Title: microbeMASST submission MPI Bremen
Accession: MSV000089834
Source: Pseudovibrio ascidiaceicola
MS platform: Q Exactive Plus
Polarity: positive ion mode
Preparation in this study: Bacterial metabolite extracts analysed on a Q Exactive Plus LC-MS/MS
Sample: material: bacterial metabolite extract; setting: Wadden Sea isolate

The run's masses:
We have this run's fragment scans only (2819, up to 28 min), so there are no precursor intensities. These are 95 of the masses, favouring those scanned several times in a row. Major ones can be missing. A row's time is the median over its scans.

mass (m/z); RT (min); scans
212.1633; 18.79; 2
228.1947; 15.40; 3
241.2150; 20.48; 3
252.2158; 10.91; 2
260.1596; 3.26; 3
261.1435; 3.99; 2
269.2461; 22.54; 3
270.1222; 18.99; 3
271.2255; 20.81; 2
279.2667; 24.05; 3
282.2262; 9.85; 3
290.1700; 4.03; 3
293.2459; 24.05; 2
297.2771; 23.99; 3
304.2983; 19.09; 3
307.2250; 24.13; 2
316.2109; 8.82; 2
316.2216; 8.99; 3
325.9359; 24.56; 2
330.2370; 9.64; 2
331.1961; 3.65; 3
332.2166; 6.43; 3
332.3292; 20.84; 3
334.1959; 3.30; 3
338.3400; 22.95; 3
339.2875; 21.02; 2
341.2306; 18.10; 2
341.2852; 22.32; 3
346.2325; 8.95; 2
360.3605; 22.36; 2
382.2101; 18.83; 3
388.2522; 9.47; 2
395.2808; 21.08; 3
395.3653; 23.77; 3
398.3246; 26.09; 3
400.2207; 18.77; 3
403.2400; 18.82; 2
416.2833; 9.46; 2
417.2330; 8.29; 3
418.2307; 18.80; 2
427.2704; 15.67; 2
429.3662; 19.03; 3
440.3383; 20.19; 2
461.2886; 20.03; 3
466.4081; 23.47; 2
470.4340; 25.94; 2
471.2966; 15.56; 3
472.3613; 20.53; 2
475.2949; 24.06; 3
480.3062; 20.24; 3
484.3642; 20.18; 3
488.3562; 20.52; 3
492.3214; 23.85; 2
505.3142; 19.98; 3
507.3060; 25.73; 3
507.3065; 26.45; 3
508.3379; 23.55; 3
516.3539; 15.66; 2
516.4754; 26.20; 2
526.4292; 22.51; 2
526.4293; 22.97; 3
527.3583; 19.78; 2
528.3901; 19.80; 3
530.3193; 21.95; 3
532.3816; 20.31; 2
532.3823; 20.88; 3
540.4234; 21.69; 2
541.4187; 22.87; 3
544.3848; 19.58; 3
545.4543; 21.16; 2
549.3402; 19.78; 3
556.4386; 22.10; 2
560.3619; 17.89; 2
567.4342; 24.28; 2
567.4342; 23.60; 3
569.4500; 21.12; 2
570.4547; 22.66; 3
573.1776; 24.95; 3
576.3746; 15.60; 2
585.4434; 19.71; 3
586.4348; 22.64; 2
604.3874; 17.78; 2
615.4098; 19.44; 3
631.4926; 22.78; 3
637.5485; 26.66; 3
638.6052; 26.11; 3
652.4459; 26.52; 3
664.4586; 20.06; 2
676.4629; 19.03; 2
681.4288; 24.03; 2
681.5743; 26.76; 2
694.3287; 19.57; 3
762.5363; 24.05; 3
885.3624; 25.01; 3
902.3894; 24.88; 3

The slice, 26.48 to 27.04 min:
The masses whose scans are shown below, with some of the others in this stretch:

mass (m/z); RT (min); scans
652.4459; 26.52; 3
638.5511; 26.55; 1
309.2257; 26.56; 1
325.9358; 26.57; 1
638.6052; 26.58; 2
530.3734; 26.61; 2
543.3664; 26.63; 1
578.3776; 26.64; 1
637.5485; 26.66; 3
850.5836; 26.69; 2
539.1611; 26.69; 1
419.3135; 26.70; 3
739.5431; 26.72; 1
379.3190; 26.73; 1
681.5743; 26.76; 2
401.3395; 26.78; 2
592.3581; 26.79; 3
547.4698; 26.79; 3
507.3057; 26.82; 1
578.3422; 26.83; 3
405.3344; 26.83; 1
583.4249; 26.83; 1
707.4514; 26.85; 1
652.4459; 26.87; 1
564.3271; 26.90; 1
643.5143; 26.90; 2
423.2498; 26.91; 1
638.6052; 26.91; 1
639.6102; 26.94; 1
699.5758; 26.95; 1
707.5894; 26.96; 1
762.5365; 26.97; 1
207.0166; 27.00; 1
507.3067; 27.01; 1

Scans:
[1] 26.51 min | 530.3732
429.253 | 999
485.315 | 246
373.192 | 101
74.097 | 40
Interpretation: Precursor loses C2H7N to 485.315. Candidate ion formulas, none certain: C32H53NO3P+, score 0.22.

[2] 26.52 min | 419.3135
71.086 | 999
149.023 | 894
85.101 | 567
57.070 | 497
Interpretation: Candidate ion formulas, none certain: C26H43O4+, score 0.77. The first would be C26H42O4 as [M+H]+. If C26H43O4+: peaks explained: 149.023 C8H5O3+, 85.101 C6H13+, 71.086 C5H11+, 57.070 C4H9+.

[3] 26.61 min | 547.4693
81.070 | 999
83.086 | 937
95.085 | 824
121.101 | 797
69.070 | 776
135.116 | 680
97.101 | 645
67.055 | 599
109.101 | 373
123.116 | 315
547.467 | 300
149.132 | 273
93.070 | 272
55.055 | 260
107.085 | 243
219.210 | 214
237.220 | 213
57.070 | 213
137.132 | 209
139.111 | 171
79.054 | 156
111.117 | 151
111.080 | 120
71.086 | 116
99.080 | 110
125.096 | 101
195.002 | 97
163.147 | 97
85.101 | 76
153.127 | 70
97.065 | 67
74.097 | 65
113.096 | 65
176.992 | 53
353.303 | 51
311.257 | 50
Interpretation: Composition C35H63O4+; not identified further. Confidence 0.99. Class: Glycerolipids.
Peaks:
  547.467 = C35H63O4+ (precursor)
  353.303 = C22H41O3+
  311.257 = C19H35O3+
  237.220 = C16H29O+
  219.210 = C16H27+
  163.147 = C12H19+
  153.127 = C10H17O+
  149.132 = C11H17+
  139.111 = C9H15O+
  137.132 = C10H17+
  135.116 = C10H15+
  125.096 = C8H13O+
  123.116 = C9H15+
  121.101 = C9H13+
  113.096 = C7H13O+
  111.117 = C8H15+
  111.080 = C7H11O+
  109.101 = C8H13+
  107.085 = C8H11+
  99.080 = C6H11O+
  97.101 = C7H13+
  97.065 = C6H9O+
  95.085 = C7H11+
  93.070 = C7H9+
  85.101 = C6H13+
  83.086 = C6H11+
  81.070 = C6H9+
  79.054 = C6H7+
  71.086 = C5H11+
  69.070 = C5H9+
  67.055 = C5H7+
  57.070 = C4H9+
  55.055 = C4H7+

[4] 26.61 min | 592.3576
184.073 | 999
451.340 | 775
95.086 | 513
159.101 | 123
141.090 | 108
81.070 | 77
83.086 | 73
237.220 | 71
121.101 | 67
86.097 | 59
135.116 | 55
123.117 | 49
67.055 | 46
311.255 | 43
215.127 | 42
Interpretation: Composition C29H55NO9P+; not identified further. Confidence 0.96. Class: Glycerophospholipids.
Peaks:
  451.340 = C27H47O5+
  237.220 = C16H29O+
  215.127 = C11H19O4+
  184.073 = C5H15NO4P+
  159.101 = C8H15O3+
  141.090 = C8H13O2+
  135.116 = C10H15+
  123.117 = C9H15+
  121.101 = C9H13+
  95.086 = C7H11+
  86.097 = C5H12N+
  83.086 = C6H11+
  81.070 = C6H9+
  67.055 = C5H7+

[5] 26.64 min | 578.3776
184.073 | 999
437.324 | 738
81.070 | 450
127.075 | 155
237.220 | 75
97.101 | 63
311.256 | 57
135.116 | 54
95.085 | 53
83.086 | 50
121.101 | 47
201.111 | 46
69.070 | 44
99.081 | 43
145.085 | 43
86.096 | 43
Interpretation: Fragments with one fitting formula: 135.116 C10H15+, 127.075 C7H11O2+, 97.101 C7H13+, 95.085 C7H11+, 81.070 C6H9+. Candidate ion formulas, none certain: C31H52N3O7+, score 0.45.

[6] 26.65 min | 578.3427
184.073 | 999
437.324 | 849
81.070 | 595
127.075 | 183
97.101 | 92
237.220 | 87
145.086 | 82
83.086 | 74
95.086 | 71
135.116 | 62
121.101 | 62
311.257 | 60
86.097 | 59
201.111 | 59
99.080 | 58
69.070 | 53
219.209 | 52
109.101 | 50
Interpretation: Composition C28H53NO9P+; not identified further. Confidence 0.94. Class: Glycerophospholipids.
Peaks:
  437.324 = C26H45O5+
  311.257 = C19H35O3+
  237.220 = C16H29O+
  184.073 = C5H15NO4P+
  145.086 = C7H13O3+
  135.116 = C10H15+
  127.075 = C7H11O2+
  121.101 = C9H13+
  109.101 = C8H13+
  99.080 = C6H11O+
  97.101 = C7H13+
  95.086 = C7H11+
  86.097 = C5H12N+
  83.086 = C6H11+
  81.070 = C6H9+
  69.070 = C5H9+

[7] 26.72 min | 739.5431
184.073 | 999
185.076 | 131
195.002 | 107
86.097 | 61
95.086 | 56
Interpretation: Fragments with one fitting formula: 95.086 C7H11+, 86.097 C5H12N+.

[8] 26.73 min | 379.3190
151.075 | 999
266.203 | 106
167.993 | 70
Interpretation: Best ion formula, uncertain: C24H43O3+. Confidence 0.70.
Ranked candidates for C24H42O3 [M+H]+:
  3-(4-pentadecylphenoxy)propane-1,2-diol, CCCCCCCCCCCCCCCc1ccc(OCC(O)CO)cc1, p=10%
  CCCCCCCCCCCCCC(O)CCc1ccc(OC)c(OC)c1 (in silico), p=3%
  none of these, p=87%
Peaks:
  151.075 = C9H11O2+

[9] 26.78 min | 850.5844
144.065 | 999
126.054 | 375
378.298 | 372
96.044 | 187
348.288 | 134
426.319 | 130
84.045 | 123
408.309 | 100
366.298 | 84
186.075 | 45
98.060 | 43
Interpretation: Fragments with one fitting formula: 144.065 C6H10NO3+, 126.054 C6H8NO2+, 96.044 C5H6NO+, 84.045 C4H6NO+.

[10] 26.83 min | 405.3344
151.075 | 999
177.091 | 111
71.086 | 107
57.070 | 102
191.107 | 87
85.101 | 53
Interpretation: Best ion formula, uncertain: C26H45O3+. Confidence 0.88.
Peaks:
  191.107 = C12H15O2+
  177.091 = C11H13O2+
  151.075 = C9H11O2+
  85.101 = C6H13+
  71.086 = C5H11+
  57.070 = C4H9+

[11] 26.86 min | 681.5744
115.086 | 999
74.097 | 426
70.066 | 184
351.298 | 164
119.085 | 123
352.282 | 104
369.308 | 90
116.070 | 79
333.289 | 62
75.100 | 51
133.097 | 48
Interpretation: [M+H]+ of C40H76N2O6; a weak lead is CCCCCCCCCCCCCC(CC(=O)NC(CCCN)C(=O)O)OC(=O)CC(O)CCCCCCCC1CC1CCCCCC or something close to it. Confidence 0.52. Class: Carboxylic acids and derivatives.
Peaks:
  351.298 = C21H39N2O2+
  333.289 = C21H37N2O+
  133.097 = C5H13N2O2+
  119.085 = C9H11+
  116.070 = C5H10NO2+
  115.086 = C5H11N2O+
  74.097 = C4H12N+
  70.066 = C4H8N+

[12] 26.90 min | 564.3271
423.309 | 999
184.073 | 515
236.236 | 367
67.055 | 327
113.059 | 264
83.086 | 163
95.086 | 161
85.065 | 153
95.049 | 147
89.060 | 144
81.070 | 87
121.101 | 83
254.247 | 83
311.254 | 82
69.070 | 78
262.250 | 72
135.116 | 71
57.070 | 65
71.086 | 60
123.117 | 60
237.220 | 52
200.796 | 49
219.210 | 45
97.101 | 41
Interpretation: Best ion formula, uncertain: C27H51NO9P+. Confidence 0.81. Class: Glycerophospholipids.
Peaks:
  423.309 = C25H43O5+
  254.247 = C16H32NO+
  237.220 = C16H29O+
  236.236 = C16H30N+
  219.210 = C16H27+
  184.073 = C5H15NO4P+
  135.116 = C10H15+
  123.117 = C9H15+
  121.101 = C9H13+
  113.059 = C6H9O2+
  97.101 = C7H13+
  95.086 = C7H11+
  95.049 = C6H7O+
  89.060 = C4H9O2+
  85.065 = C5H9O+
  83.086 = C6H11+
  81.070 = C6H9+
  71.086 = C5H11+
  69.070 = C5H9+
  67.055 = C5H7+
  57.070 = C4H9+

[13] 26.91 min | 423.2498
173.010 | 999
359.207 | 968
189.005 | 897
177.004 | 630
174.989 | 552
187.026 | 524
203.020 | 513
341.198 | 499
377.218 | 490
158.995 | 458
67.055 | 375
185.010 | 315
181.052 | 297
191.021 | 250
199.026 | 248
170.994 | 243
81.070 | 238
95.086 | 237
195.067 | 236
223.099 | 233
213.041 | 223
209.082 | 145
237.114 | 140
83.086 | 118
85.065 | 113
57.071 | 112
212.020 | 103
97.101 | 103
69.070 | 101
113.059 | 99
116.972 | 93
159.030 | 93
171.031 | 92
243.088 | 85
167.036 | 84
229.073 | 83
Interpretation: Fragments with one fitting formula: 113.059 C6H9O2+, 97.101 C7H13+, 95.086 C7H11+, 85.065 C5H9O+, 83.086 C6H11+, 81.070 C6H9+, 69.070 C5H9+, 67.055 C5H7+.

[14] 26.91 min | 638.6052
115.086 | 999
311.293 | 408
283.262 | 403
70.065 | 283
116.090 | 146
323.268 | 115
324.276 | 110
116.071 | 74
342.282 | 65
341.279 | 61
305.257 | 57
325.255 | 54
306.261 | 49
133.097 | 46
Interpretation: Best ion formula, uncertain: C40H80NO4+. Some main peaks are unassigned, so the spectrum may be mixed.

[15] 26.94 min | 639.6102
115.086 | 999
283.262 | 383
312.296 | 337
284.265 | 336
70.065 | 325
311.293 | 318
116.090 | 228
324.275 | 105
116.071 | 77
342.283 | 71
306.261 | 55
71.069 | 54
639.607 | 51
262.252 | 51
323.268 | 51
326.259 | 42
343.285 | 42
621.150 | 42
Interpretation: Fragments with one fitting formula: 116.071 C5H10NO2+, 115.086 C5H11N2O+, 70.065 C4H8N+. Commonly read as 70.065 (proline immonium), though other structures fit.

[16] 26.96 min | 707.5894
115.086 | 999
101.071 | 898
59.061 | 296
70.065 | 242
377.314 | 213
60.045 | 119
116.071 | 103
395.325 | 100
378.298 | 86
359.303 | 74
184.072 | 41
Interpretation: Fragments with one fitting formula: 116.071 C5H10NO2+, 115.086 C5H11N2O+, 101.071 C4H9N2O+, 70.065 C4H8N+, 60.045 C2H6NO+, 59.061 C2H7N2+. Commonly read as 70.065 (proline immonium), though other structures fit. Candidate ion formulas, none certain: C42H79N2O6+, score 0.47.

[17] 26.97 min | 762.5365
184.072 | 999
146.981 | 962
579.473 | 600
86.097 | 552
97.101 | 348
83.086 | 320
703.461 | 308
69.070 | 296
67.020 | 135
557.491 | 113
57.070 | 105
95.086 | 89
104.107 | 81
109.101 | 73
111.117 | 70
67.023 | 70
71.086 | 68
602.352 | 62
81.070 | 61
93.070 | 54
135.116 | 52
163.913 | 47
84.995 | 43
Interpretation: Best ion formula, uncertain: C42H78NNaO7P+. Confidence 0.85. Class: Glycerophospholipids.
Peaks:
  146.981 = C2H5NaO4P+
  135.116 = C10H15+
  111.117 = C8H15+
  109.101 = C8H13+
  104.107 = C5H14NO+
  97.101 = C7H13+
  95.086 = C7H11+
  93.070 = C7H9+
  86.097 = C5H12N+
  83.086 = C6H11+
  81.070 = C6H9+
  71.086 = C5H11+
  69.070 = C5H9+
  57.070 = C4H9+

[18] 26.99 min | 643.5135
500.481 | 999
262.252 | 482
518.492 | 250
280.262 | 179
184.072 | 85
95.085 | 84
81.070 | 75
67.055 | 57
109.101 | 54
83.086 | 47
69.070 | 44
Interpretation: [M+H]+ of C36H71N2O5P; a weak lead is CCCCCCCCCC=CCCC=CC(O)C(COP(=O)(O)CCN)NC(=O)CCCCCCCCCCCCCCC or something close to it. Confidence 0.52. Class: Sphingolipids.
Ranked candidates for C36H71N2O5P [M+H]+:
  CCCCCCCCCC=CCCC=CC(O)C(COP(=O)(O)CCN)NC(=O)CCCCCCCCCCCCCCC, p=28%
  none of these, p=72%
Peaks:
  518.492 = C34H64NO2+
  500.481 = C34H62NO+
  280.262 = C18H34NO+
  262.252 = C18H32N+
  184.072 = C5H15NO4P+
  109.101 = C8H13+
  95.085 = C7H11+
  83.086 = C6H11+
  81.070 = C6H9+
  69.070 = C5H9+
  67.055 = C5H7+

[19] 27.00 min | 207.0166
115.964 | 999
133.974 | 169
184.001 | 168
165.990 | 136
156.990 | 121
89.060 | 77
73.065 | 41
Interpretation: Reads as inorganic or metal-containing ion. Confidence 0.80.

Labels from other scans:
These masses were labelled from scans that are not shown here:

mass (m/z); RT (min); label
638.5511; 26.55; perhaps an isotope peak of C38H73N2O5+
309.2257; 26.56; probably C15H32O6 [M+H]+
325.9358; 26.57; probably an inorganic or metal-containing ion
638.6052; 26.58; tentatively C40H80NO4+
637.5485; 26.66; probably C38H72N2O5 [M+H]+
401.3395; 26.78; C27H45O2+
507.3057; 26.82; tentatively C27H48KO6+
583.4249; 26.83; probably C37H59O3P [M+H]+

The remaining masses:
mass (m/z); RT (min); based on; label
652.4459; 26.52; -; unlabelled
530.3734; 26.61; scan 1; unlabelled
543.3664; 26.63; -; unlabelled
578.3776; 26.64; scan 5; unlabelled
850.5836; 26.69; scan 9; unlabelled
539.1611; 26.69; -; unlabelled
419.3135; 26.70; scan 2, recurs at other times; unlabelled (perhaps background, or a peak's tail)
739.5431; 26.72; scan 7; unlabelled
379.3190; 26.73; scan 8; tentatively C24H43O3+
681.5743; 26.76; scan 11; tentatively CCCCCCCCCCCCCC(CC(=O)NC(CCCN)C(=O)O)OC(=O)CC(O)CCCCCCCC1CC1CCCCCC or an isomer, C40H76N2O6 [M+H]+
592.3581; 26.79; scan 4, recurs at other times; C29H55NO9P+ (perhaps background, or a peak's tail)
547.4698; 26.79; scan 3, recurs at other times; C35H63O4+ (perhaps background, or a peak's tail)
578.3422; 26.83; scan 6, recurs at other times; C28H53NO9P+ (perhaps background, or a peak's tail)
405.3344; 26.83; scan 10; tentatively C26H45O3+
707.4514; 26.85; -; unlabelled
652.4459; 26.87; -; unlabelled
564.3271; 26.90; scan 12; tentatively C27H51NO9P+
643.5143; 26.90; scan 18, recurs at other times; tentatively CCCCCCCCCC=CCCC=CC(O)C(COP(=O)(O)CCN)NC(=O)CCCCCCCCCCCCCCC or an isomer, C36H71N2O5P [M+H]+ (perhaps background, or a peak's tail)
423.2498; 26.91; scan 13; unlabelled
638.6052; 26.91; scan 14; tentatively C40H80NO4+ (the spectrum may be mixed)
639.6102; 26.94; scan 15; unlabelled
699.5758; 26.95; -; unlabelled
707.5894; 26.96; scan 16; unlabelled
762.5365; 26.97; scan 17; tentatively C42H78NNaO7P+
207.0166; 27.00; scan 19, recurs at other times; probably an inorganic or metal-containing ion (perhaps background, or a peak's tail)
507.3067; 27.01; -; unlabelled